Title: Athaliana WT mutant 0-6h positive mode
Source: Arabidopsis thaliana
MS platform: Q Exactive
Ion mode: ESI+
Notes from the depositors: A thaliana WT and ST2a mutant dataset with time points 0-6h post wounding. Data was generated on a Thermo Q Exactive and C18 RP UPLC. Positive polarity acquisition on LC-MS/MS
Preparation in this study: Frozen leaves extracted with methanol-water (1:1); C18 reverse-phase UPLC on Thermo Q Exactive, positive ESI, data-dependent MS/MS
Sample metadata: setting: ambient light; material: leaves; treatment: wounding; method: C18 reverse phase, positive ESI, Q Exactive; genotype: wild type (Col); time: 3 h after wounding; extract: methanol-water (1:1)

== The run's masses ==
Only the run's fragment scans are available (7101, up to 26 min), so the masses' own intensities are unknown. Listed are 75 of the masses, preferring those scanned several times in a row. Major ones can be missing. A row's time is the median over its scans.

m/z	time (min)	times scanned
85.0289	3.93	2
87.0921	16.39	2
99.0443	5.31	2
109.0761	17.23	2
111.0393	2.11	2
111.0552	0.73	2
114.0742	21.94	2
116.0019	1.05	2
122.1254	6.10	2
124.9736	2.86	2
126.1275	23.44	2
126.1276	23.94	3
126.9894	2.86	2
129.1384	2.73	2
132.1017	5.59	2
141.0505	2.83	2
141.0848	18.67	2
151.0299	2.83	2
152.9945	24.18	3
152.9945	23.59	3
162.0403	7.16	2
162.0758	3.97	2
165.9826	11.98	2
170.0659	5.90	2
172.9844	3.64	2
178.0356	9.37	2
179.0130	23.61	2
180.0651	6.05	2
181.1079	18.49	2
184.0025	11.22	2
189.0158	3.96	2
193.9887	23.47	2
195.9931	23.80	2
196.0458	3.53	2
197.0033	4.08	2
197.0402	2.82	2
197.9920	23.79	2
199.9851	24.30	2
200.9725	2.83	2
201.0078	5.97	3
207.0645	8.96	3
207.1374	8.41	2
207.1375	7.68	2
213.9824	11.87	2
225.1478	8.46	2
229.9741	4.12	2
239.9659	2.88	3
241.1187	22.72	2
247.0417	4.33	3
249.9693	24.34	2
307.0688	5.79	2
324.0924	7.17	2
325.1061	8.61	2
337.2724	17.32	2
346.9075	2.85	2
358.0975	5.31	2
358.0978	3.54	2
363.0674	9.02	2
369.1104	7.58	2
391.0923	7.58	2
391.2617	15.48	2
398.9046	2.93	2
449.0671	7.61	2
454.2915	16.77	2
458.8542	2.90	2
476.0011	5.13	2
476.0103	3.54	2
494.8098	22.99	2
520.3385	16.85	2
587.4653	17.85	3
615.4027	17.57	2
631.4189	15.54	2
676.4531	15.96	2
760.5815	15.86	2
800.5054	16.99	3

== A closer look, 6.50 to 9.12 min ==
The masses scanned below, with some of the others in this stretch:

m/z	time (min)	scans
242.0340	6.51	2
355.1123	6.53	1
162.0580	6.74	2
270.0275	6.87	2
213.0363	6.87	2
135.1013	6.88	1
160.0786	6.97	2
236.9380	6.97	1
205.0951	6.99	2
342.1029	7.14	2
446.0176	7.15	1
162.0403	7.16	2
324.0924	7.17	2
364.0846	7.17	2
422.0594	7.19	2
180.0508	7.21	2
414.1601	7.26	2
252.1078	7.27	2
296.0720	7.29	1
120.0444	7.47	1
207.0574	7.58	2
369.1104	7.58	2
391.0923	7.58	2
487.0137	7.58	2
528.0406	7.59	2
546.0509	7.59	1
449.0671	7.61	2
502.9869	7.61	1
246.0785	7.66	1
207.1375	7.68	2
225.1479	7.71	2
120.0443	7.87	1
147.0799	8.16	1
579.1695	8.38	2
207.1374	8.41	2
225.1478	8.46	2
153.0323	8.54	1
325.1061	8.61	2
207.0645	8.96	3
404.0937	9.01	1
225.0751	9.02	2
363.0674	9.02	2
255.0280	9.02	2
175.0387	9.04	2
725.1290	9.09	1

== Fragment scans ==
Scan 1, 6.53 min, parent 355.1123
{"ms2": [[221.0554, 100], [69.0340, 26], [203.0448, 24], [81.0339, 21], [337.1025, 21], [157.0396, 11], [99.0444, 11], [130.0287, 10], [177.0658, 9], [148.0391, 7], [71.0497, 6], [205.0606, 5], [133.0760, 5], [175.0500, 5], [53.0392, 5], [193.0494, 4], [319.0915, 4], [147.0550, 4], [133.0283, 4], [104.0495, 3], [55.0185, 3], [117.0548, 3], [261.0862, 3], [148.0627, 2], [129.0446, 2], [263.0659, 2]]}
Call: Best ion formula, uncertain: C15H19N2O8+. Estimated probability 0.52.
Peak assignments:
- 53.0392 C4H5+
- 69.0340 C4H5O+
- 71.0497 C4H7O+
- 81.0339 C5H5O+
- 99.0444 C5H7O2+
- 133.0760 C8H9N2+
- 148.0391 C8H6NO2+
- 157.0396 C9H5N2O+
- 175.0500 C9H7N2O2+
- 177.0658 C9H9N2O2+
- 193.0494 C10H9O4+
- 203.0448 C10H7N2O3+
- 205.0606 C10H9N2O3+
- 221.0554 C10H9N2O4+
- 337.1025 C15H17N2O7+

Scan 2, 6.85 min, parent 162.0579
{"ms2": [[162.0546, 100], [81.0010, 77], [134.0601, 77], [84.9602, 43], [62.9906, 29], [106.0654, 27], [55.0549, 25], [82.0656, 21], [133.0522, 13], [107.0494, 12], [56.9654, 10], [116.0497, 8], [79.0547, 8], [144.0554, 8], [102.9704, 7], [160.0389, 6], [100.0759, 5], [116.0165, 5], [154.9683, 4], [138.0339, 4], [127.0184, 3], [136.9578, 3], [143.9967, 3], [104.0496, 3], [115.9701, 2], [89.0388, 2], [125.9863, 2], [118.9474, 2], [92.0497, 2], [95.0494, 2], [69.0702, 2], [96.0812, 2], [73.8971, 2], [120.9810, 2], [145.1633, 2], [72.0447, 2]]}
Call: Fragments with one fitting formula: 100.0759 C5H10NO+, 82.0656 C5H8N+, 55.0549 C4H7+. No confident formula. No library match.

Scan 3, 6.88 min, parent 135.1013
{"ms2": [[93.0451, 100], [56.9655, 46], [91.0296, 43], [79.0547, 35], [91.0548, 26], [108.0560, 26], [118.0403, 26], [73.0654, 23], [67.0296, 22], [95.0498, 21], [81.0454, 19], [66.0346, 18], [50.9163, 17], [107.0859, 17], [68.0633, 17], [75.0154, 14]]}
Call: Ion formula C6H15O3+; adduct and structure open.

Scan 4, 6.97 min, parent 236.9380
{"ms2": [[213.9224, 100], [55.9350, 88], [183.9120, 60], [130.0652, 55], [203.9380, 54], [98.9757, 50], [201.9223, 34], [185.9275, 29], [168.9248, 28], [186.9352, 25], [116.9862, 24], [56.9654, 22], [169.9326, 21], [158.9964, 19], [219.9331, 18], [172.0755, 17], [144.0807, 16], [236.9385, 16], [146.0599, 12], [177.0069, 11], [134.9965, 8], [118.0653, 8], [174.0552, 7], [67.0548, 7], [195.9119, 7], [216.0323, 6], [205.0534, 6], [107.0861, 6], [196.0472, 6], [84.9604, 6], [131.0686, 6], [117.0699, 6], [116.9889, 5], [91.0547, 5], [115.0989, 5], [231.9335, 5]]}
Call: Reads as inorganic or metal-containing ion. Estimated probability 0.65.

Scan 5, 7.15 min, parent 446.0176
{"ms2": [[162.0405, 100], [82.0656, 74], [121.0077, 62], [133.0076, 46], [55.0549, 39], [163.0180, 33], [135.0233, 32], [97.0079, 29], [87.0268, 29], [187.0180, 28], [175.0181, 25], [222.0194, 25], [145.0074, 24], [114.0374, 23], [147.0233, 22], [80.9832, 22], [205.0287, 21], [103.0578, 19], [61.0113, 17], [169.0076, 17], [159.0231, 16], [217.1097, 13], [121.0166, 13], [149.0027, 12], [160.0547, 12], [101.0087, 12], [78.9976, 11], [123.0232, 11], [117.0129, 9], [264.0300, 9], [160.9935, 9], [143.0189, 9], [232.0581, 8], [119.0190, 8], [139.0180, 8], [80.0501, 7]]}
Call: Fragments with one fitting formula: 82.0656 C5H8N+, 80.0501 C5H6N+, 55.0549 C4H7+. No confident formula. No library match.

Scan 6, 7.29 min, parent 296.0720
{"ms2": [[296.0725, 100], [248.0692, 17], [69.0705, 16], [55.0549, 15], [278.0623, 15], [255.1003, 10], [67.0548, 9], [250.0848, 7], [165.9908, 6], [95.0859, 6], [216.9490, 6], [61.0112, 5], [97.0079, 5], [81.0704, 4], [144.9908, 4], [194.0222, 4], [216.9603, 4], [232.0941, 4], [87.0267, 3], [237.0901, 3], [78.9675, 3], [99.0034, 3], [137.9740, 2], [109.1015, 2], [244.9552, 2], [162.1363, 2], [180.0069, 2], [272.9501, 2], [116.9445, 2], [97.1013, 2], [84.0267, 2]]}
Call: Precursor loses H2O to 278.0623, CH4S to 248.0692. Fragments with one fitting formula: 109.1015 C8H13+, 95.0859 C7H11+, 81.0704 C6H9+, 69.0705 C5H9+, 67.0548 C5H7+, 55.0549 C4H7+. Formula candidates: C10H19NO5PS+, score 0.39. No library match.

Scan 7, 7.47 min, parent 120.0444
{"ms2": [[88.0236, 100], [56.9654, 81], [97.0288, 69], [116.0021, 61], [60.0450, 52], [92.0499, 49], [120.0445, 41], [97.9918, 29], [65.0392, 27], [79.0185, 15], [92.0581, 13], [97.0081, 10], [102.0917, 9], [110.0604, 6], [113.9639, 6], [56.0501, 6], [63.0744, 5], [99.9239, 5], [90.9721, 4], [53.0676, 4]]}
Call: Precursor loses CO to 92.0499. Fragments with one fitting formula: 92.0499 C6H6N+, 79.0185 C5H3O+, 65.0392 C5H5+, 56.0501 C3H6N+. No confident formula. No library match.

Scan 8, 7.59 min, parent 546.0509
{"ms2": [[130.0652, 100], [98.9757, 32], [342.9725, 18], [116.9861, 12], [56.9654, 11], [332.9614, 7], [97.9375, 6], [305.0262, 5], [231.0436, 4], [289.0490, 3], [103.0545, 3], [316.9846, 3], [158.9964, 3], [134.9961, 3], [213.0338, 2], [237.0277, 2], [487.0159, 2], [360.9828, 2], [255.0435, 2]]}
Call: Precursor loses C8H13NO5 to 342.9725. Fragments with one fitting formula: 130.0652 C9H8N+. Often a marker: 130.0652 (indole methylene); isomers are possible. Formula candidates: C15H22N3O15P2+, score 0.49. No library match.

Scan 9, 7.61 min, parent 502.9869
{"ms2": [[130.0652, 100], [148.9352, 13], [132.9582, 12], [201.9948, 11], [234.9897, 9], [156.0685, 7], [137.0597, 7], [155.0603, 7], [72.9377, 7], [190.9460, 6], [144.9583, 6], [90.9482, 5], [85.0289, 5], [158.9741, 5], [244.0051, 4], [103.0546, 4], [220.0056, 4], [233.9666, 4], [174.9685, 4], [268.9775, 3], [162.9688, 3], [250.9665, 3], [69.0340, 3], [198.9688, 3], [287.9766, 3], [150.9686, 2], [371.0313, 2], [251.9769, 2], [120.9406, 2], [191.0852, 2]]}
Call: Fragments with one fitting formula: 130.0652 C9H8N+, 85.0289 C4H5O2+. Often a marker: 130.0652 (indole methylene); isomers are possible. No confident formula. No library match.

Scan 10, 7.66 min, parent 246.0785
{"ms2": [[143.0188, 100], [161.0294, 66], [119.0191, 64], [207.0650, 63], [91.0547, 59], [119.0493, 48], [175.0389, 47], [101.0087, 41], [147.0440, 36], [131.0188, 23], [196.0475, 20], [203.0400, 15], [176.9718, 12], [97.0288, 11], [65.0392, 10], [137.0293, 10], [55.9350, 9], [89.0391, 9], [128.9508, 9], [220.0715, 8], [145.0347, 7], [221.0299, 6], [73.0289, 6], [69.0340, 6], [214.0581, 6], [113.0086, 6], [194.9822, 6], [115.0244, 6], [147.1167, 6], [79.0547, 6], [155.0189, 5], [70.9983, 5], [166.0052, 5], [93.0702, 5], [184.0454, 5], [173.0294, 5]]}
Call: Fragments with one fitting formula: 97.0288 C5H5O2+, 91.0547 C7H7+, 89.0391 C7H5+, 79.0547 C6H7+, 73.0289 C3H5O2+, 69.0340 C4H5O+, 65.0392 C5H5+. Often a marker: 91.0547 (benzyl or tropylium); isomers are possible. No confident formula. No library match.

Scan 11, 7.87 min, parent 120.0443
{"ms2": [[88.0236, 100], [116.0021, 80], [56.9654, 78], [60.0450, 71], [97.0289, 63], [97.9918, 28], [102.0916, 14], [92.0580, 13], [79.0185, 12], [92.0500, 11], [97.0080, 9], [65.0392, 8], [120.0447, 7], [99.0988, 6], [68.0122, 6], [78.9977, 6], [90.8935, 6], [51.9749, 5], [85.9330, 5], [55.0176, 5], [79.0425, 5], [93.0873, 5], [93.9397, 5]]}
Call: Best ion formula, uncertain: C7H6NO+. Another ion of the same compound would help confirm this. Much of the strong signal is not assigned to this ion.

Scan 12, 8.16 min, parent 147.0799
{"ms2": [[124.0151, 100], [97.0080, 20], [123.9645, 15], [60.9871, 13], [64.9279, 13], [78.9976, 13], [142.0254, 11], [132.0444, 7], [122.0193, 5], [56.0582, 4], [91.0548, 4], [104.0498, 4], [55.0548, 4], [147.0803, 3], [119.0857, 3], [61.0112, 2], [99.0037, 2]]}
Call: Ion formula C10H11O+; adduct and structure open. Another ion of the same compound would help confirm this. Much of the strong signal is not assigned to this ion.

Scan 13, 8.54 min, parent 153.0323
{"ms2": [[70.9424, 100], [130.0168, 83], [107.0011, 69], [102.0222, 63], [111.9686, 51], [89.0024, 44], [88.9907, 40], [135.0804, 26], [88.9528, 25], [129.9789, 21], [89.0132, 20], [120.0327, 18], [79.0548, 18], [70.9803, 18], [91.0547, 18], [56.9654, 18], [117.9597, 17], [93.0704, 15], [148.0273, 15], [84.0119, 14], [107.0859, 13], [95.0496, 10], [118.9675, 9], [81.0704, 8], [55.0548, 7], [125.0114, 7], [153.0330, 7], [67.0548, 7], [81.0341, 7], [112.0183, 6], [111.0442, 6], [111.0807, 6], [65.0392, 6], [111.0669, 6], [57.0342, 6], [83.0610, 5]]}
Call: Fragments with one fitting formula: 65.0392 C5H5+, 57.0342 C3H5O+, 55.0548 C4H7+. No confident formula. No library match.

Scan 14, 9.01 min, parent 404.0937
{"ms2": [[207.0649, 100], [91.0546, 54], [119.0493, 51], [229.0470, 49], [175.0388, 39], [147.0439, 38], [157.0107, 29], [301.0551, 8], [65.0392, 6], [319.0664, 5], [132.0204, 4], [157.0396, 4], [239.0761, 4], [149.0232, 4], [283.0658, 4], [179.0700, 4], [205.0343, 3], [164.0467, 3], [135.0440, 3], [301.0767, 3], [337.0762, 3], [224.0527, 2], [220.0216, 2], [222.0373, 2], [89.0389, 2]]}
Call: Best ion formula, uncertain: C17H19NNaO9+. Estimated probability 0.70.
Peak assignments:
- 65.0392 C5H5+
- 91.0546 C7H7+
- 119.0493 C8H7O+
- 147.0439 C9H7O2+
- 149.0232 C8H5O3+
- 157.0107 C4H6NaO5+
- 175.0388 C10H7O3+
- 207.0649 C11H11O4+
- 229.0470 C11H10NaO4+
- 239.0761 C8H15O8+
- 301.0551 C12H13O9+

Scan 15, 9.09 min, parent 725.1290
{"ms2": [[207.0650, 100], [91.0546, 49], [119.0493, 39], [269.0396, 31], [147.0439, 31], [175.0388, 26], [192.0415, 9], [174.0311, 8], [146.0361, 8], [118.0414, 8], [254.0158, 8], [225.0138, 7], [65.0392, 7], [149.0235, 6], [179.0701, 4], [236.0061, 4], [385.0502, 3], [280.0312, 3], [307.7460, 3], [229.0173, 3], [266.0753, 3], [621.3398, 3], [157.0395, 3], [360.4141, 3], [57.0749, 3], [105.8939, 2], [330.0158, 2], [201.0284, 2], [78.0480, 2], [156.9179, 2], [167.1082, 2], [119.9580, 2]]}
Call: Fragments with one fitting formula: 91.0546 C7H7+, 65.0392 C5H5+. Often a marker: 91.0546 (benzyl or tropylium); isomers are possible. Formula candidates: C29H29N2O20+, score 0.10. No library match.

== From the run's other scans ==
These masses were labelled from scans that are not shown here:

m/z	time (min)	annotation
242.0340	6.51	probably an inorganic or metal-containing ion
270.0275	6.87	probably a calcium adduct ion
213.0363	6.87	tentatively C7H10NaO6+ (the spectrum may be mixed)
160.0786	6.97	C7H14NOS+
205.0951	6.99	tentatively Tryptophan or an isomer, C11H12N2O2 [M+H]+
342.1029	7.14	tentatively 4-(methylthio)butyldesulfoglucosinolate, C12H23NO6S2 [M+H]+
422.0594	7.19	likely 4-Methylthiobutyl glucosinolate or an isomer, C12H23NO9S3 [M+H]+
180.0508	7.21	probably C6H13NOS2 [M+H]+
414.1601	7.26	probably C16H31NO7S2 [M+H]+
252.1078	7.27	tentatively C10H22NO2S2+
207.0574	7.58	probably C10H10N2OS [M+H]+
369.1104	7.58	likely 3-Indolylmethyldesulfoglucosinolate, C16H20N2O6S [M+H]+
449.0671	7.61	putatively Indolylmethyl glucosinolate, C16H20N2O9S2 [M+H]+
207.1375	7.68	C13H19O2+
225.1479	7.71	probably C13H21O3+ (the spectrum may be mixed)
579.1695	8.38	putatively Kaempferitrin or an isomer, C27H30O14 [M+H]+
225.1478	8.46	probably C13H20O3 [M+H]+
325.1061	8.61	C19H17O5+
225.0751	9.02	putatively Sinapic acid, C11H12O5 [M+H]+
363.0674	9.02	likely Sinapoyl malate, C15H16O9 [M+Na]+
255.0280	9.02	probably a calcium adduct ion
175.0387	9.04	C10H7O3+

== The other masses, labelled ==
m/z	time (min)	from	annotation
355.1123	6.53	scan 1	tentatively C15H19N2O8+
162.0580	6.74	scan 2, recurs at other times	unknown (perhaps background, or a peak's tail)
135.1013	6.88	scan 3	probably C6H15O3+
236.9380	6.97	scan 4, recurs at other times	probably an inorganic or metal-containing ion (perhaps background, or a peak's tail)
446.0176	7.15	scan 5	unknown
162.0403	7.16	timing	probably [M+H-H2O]+ of the molecule that gives 180.0508 (C6H13NOS2)
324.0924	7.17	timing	probably [M+H-H2O]+ of the molecule that gives 342.1029 (tentatively 4-(methylthio)butyldesulfoglucosinolate)
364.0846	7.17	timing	probably [M+Na]+ of the molecule that gives 342.1029 (tentatively 4-(methylthio)butyldesulfoglucosinolate)
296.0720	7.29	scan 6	unknown
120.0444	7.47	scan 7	unknown
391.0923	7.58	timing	probably [M+Na]+ of the molecule that gives 369.1104 (likely 3-Indolylmethyldesulfoglucosinolate)
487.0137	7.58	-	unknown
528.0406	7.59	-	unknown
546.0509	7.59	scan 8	unknown
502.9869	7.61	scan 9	unknown
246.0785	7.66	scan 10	unknown
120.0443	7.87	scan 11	tentatively C7H6NO+ (the spectrum may be mixed)
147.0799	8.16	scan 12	probably C10H11O+ (the spectrum may be mixed)
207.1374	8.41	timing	probably [M+H-H2O]+ of the molecule that gives 225.1478 (C13H20O3)
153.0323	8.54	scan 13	unknown
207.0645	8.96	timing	probably [M+H-H2O]+ of the molecule that gives 225.0751 (putatively Sinapic acid)
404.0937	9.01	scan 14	tentatively C17H19NNaO9+
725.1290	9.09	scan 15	unknown

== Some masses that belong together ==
- At 7.14 min, 3 masses probably come from one molecule, tentatively 4-(methylthio)butyldesulfoglucosinolate (C12H23NO6S2): 342.1029 [M+H]+, 364.0846 [M+Na]+ and 324.0924 [M+H-H2O]+.
- At 7.21 min, 2 masses probably come from one molecule, C6H13NOS2: 180.0508 [M+H]+ and 162.0403 [M+H-H2O]+.
- At 7.58 min, 2 masses probably come from one molecule, likely 3-Indolylmethyldesulfoglucosinolate (C16H20N2O6S): 369.1104 [M+H]+ and 391.0923 [M+Na]+.
- At 8.46 min, 2 masses probably come from one molecule, C13H20O3: 225.1478 [M+H]+ and 207.1374 [M+H-H2O]+.
- At 9.02 min, 2 masses probably come from one molecule, putatively Sinapic acid (C11H12O5): 225.0751 [M+H]+ and 207.0645 [M+H-H2O]+.